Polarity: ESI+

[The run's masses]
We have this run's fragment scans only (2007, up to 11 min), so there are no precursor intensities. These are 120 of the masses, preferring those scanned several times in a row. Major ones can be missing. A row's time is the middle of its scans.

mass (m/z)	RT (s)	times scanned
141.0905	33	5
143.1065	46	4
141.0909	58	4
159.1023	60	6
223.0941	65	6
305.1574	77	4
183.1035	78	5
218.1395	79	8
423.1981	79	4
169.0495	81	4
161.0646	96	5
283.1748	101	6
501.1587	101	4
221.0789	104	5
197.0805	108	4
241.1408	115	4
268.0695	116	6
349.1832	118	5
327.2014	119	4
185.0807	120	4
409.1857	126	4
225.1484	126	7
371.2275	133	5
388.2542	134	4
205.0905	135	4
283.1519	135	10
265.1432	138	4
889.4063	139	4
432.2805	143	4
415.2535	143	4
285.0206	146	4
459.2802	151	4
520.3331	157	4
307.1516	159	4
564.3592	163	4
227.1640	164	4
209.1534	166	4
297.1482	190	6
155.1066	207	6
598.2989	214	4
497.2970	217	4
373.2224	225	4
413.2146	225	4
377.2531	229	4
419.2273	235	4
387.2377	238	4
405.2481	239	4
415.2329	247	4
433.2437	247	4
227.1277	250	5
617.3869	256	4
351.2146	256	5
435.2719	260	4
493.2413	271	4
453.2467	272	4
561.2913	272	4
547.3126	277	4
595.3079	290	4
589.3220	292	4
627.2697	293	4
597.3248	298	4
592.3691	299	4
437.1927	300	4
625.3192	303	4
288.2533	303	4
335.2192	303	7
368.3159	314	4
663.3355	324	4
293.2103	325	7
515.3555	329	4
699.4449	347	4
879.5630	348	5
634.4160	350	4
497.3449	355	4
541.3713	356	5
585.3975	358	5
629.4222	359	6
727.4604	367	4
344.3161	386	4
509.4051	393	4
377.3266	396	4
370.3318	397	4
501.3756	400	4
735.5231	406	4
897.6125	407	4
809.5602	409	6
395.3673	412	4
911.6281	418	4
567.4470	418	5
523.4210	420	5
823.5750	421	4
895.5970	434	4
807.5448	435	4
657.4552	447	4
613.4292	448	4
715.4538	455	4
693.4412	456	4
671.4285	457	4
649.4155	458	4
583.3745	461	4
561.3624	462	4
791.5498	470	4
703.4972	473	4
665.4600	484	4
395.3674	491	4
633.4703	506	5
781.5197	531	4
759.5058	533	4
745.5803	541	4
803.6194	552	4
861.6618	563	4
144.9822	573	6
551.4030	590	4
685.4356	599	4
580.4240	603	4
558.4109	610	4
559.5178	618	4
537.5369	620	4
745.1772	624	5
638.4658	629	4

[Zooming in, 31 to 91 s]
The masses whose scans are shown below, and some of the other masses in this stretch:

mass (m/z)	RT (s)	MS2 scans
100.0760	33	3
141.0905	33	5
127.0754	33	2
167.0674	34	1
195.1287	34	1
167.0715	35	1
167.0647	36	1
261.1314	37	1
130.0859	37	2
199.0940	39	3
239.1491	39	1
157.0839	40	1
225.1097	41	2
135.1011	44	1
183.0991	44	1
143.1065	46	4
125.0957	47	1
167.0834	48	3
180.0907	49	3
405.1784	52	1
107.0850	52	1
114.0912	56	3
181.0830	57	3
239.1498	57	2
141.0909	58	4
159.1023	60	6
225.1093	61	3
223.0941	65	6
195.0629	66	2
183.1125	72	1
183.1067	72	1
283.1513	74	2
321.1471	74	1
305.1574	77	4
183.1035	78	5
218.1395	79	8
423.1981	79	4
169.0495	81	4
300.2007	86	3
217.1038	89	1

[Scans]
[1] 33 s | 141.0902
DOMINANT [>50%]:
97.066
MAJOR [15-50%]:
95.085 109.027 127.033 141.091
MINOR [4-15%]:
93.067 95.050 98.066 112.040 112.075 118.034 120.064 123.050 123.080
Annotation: Ion formula C8H13O2+; adduct and structure open. This scan alone may not settle the call.
Peak formulas, by exact mass: 141.091 precursor; 123.080 C8H11O+ loss of H2O; 97.066 C6H9O+ loss of C2H4O; 95.085 C7H11+ loss of CH2O2; 95.050 C6H7O+ loss of C2H6O

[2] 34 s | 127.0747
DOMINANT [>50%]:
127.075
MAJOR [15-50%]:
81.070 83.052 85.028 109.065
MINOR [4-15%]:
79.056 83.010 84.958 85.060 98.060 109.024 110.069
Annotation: Tentative composition C7H11O2+. This scan alone may not settle the call.
Possible structures for C7H10O2 [M+H]+ (probability): 2-(Ethoxymethyl)furan, CCOCc1ccco1: 0.47; 5-methylhex-4-ene-2,3-dione, CC(=O)C(=O)C=C(C)C: 0.09; 5-methyl-3-oxohex-4-enal, CC(C)=CC(=O)CC=O: 0.03; other: 0.41
Peak formulas, by exact mass: 127.075 precursor; 109.065 C7H9O+ loss of H2O; 85.028 C4H5O2+ loss of C3H6; 81.070 C6H9+ loss of CH2O2

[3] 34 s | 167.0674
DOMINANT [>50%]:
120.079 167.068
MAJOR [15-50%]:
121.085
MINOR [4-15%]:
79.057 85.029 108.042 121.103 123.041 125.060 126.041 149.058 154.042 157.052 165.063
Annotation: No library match. Formula: undetermined. Mass differences fit H2O to 149.058. By mass alone: 85.029 C4H5O2+.

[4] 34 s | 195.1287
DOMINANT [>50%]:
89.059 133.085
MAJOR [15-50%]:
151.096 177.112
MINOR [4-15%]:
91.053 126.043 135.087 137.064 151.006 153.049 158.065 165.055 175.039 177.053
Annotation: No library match. Formula: undetermined.

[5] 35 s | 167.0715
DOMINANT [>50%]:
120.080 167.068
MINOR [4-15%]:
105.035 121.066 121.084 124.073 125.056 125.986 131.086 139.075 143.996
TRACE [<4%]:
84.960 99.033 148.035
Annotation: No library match. Formula: undetermined. Mass differences fit CH2O2 to 121.066.

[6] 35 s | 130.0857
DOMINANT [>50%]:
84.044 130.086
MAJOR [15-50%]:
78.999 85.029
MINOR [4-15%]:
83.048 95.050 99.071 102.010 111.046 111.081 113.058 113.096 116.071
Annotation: Ion formula C6H12NO2+; adduct and structure open. This scan alone may not settle the call.
Peak formulas, by exact mass: 130.086 precursor; 116.071 C5H10NO2+ loss of CH2; 85.029 C4H5O2+ loss of C2H7N; 84.044 C4H6NO+ loss of C2H6O; 83.048 C5H7O+ loss of CH5NO

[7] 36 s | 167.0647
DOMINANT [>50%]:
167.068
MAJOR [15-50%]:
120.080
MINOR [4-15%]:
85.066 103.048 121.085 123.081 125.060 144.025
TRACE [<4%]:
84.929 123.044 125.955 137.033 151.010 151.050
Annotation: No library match. Formula: undetermined. Mass differences fit CH2O2 + H2O to 103.048.

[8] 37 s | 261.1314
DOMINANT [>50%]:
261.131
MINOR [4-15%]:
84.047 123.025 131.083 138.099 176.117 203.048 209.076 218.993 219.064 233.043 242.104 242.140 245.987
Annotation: Tentative composition C10H22NaO6+. This ion alone may not settle the call.

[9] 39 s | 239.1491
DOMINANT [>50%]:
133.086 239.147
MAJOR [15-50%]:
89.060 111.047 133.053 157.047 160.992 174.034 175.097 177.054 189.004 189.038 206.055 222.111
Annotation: Tentatively pentaethylene glycol, OCCOCCOCCOCCOCCO or a related isomer (C10H22O6, [M+H]+).

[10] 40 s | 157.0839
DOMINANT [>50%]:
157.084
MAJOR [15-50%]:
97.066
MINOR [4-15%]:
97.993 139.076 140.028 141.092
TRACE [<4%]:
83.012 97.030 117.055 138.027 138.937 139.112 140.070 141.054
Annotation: Tentative composition C6H14NaO3+. This ion alone may not settle the call.

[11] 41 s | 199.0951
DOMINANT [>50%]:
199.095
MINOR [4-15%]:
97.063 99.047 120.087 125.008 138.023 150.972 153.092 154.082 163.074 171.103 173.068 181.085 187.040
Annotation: Tentative composition C8H16NaO4+. This scan alone may not settle the call.

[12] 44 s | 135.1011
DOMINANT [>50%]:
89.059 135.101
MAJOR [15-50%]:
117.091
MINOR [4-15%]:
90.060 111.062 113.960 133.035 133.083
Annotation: Likely 2-(2-Ethoxyethoxy)ethanol, CCOCCOCCO (C6H14O3, [M+H]+). Likely class: Organooxygen compounds.
Possible structures for C6H14O3 [M+H]+ (probability): 2-(2-Ethoxyethoxy)ethanol, CCOCCOCCO: 0.79; other: 0.21
Peak formulas, by exact mass: 135.101 precursor; 117.091 C6H13O2+ loss of H2O; 89.059 C4H9O2+ loss of C2H6O

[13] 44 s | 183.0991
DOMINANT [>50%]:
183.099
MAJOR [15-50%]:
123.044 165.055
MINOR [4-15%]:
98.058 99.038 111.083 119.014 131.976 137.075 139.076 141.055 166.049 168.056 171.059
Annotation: Likely inorganic or metal-containing ion. This scan alone may not settle the call.

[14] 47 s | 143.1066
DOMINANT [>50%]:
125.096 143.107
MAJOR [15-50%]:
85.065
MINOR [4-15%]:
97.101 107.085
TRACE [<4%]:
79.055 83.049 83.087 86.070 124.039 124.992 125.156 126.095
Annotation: Ion C8H15O2+, likely [M+H]+ of C8H14O2; structure open.
Peak formulas, by exact mass: 143.107 precursor; 125.096 C8H13O+ loss of H2O; 107.085 C8H11+ loss of 2 H2O; 97.101 C7H13+ loss of CH2O2; 85.065 C5H9O+ loss of C3H6O

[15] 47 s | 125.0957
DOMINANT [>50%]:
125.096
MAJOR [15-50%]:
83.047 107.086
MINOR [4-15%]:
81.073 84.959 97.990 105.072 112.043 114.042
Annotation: Ion formula C8H13O+; adduct and structure open. This scan alone may not settle the call.

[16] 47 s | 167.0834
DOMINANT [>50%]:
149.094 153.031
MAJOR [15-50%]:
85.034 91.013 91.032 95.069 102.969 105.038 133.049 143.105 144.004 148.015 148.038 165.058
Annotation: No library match. Formula: undetermined.

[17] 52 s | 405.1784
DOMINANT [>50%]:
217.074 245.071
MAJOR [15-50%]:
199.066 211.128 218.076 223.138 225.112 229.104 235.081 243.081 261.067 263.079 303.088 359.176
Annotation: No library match. Formula: undetermined.

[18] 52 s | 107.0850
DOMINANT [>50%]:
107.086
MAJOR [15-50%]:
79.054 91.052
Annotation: Tentative composition C8H11+.

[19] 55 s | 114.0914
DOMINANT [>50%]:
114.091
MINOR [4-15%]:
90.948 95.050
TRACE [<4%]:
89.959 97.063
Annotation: Ion formula C6H12NO+; adduct and structure open.

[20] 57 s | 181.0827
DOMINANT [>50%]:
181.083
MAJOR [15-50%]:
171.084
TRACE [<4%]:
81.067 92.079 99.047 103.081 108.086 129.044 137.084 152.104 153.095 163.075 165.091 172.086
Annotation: Tentative composition C8H14NaO3+. This scan alone may not settle the call.

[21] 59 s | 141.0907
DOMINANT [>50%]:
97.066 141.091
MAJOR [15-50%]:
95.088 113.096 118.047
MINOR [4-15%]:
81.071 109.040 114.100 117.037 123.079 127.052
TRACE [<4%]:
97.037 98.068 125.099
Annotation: Ion formula C8H13O2+; adduct and structure open. This scan alone may not settle the call.
Peak formulas, by exact mass: 141.091 precursor; 113.096 C7H13O+ loss of CO; 97.066 C6H9O+ loss of C2H4O

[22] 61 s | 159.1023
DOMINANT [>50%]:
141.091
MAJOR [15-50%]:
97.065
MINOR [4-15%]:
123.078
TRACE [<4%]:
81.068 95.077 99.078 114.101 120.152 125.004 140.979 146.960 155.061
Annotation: Ion C8H15O3+, likely [M+H]+ of C8H14O3; structure open. This scan alone may not settle the call.
Peak formulas, by exact mass: 141.091 C8H13O2+ loss of H2O; 97.065 C6H9O+ loss of C2H6O2

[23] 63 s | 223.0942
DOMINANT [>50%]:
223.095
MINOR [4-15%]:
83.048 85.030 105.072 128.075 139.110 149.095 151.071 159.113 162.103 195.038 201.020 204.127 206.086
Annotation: Tentative composition C10H16NaO4+. This scan alone may not settle the call.

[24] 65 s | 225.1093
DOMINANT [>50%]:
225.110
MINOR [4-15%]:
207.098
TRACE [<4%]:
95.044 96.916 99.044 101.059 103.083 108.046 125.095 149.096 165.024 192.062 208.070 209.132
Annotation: Tentative composition C10H18NaO4+. This scan alone may not settle the call.

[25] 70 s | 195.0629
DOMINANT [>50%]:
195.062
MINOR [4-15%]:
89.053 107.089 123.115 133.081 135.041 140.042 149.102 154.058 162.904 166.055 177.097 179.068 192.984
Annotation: Tentative composition C8H12NaO4+. This scan alone may not settle the call.

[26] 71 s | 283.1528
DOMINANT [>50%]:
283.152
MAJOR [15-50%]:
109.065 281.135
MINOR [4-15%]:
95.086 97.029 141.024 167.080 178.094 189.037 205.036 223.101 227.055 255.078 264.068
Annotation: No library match. Formula: undetermined. By mass alone: 109.065 C7H9O+.

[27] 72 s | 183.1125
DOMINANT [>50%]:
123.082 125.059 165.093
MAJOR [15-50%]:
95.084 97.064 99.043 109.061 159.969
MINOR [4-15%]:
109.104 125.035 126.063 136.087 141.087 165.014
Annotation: Tentative composition C9H15N2O2+. This scan alone may not settle the call.

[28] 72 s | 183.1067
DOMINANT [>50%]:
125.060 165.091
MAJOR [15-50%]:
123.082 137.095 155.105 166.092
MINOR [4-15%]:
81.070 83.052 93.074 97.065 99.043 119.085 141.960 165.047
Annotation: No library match. Formula: undetermined.

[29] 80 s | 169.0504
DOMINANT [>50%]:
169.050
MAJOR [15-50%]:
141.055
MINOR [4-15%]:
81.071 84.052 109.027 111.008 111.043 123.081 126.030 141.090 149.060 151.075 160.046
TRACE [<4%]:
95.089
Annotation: Ion formula C8H9O4+; adduct and structure open. This scan alone may not settle the call.

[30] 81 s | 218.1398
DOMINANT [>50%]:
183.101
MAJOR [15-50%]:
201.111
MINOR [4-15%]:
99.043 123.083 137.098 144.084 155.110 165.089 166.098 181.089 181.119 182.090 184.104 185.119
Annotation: Ion C10H20NO4+, likely [M+NH4]+ of C10H16O4; structure open. This scan alone may not settle the call.
Possible structures for C10H16O4 [M+NH4]+ (probability): 6,9-dioxo-decanoic acid, CC(=O)CCC(=O)CCCCC(=O)O: 0.05; 2-[1-(carboxymethyl)cyclohexyl]acetic acid, O=C(O)CC1(CC(=O)O)CCCCC1: 0.03; CC12CCC3(C)C(C)(OOC3(C)O1)O2: 0.03; other: 0.89
Peak formulas, by exact mass: 201.111 C10H17O4+ loss of NH3; 183.101 C10H15O3+ loss of H2O + NH3; 99.043 C5H7O2+

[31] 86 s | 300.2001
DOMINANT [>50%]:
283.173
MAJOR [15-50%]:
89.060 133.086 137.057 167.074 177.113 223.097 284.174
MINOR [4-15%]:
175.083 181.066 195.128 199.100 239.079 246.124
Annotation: Tentative composition C12H30NO7+. This scan alone may not settle the call.

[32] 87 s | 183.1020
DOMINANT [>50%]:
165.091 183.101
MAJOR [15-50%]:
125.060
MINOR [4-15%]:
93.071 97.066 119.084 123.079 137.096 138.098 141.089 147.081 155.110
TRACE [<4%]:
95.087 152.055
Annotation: Ion C10H15O3+, likely [M+H]+ of C10H14O3; structure open. This scan alone may not settle the call.
Peak formulas, by exact mass: 183.101 precursor; 165.091 C10H13O2+ loss of H2O; 147.081 C10H11O+ loss of 2 H2O; 137.096 C9H13O+ loss of CH2O2; 125.060 C7H9O2+ loss of C3H6O

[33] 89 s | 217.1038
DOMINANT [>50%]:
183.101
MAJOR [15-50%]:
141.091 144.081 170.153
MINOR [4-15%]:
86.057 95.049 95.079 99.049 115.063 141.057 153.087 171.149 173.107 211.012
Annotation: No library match. Formula: undetermined.

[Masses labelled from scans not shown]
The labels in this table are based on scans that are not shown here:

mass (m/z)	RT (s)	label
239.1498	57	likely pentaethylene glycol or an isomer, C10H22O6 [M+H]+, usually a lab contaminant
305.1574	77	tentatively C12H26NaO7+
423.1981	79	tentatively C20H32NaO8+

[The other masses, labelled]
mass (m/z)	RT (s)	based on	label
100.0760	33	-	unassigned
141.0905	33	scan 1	probably C8H13O2+
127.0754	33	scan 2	tentatively C7H11O2+
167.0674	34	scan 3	unassigned
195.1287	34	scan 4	unassigned
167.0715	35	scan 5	unassigned
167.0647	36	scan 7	unassigned
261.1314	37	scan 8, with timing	probably [M+Na]+ of the molecule that gives 239.1491 (tentatively pentaethylene glycol or an isomer), usually a lab contaminant
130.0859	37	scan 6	probably C6H12NO2+
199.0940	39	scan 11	tentatively C8H16NaO4+
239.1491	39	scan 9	tentatively pentaethylene glycol or an isomer, C10H22O6 [M+H]+, usually a lab contaminant
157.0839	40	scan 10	tentatively C6H14NaO3+
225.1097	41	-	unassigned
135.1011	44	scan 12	likely 2-(2-Ethoxyethoxy)ethanol, C6H14O3 [M+H]+, usually a lab contaminant
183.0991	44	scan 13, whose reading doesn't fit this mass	unassigned
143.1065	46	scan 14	probably C8H14O2 [M+H]+
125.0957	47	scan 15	probably C8H13O+
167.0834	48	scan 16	unassigned
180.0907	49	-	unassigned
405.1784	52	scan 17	unassigned
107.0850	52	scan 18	tentatively C8H11+
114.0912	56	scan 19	probably C6H12NO+
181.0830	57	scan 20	tentatively C8H14NaO3+
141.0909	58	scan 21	probably C8H13O2+
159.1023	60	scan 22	probably C8H14O3 [M+H]+
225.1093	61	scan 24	tentatively C10H18NaO4+
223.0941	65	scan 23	tentatively C10H16NaO4+
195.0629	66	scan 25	tentatively C8H12NaO4+
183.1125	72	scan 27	tentatively C9H15N2O2+
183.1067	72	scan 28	unassigned
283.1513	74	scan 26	unassigned
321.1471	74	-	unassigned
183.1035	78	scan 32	probably C10H14O3 [M+H]+
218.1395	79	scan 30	probably C10H16O4 [M+NH4]+
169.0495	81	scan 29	probably C8H9O4+
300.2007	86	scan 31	tentatively C12H30NO7+
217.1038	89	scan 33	unassigned

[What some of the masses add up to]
- At 39 s, 2 masses probably come from one molecule, tentatively pentaethylene glycol or an isomer (C10H22O6), usually a lab contaminant: 239.1491 [M+H]+ and 261.1314 [M+Na]+.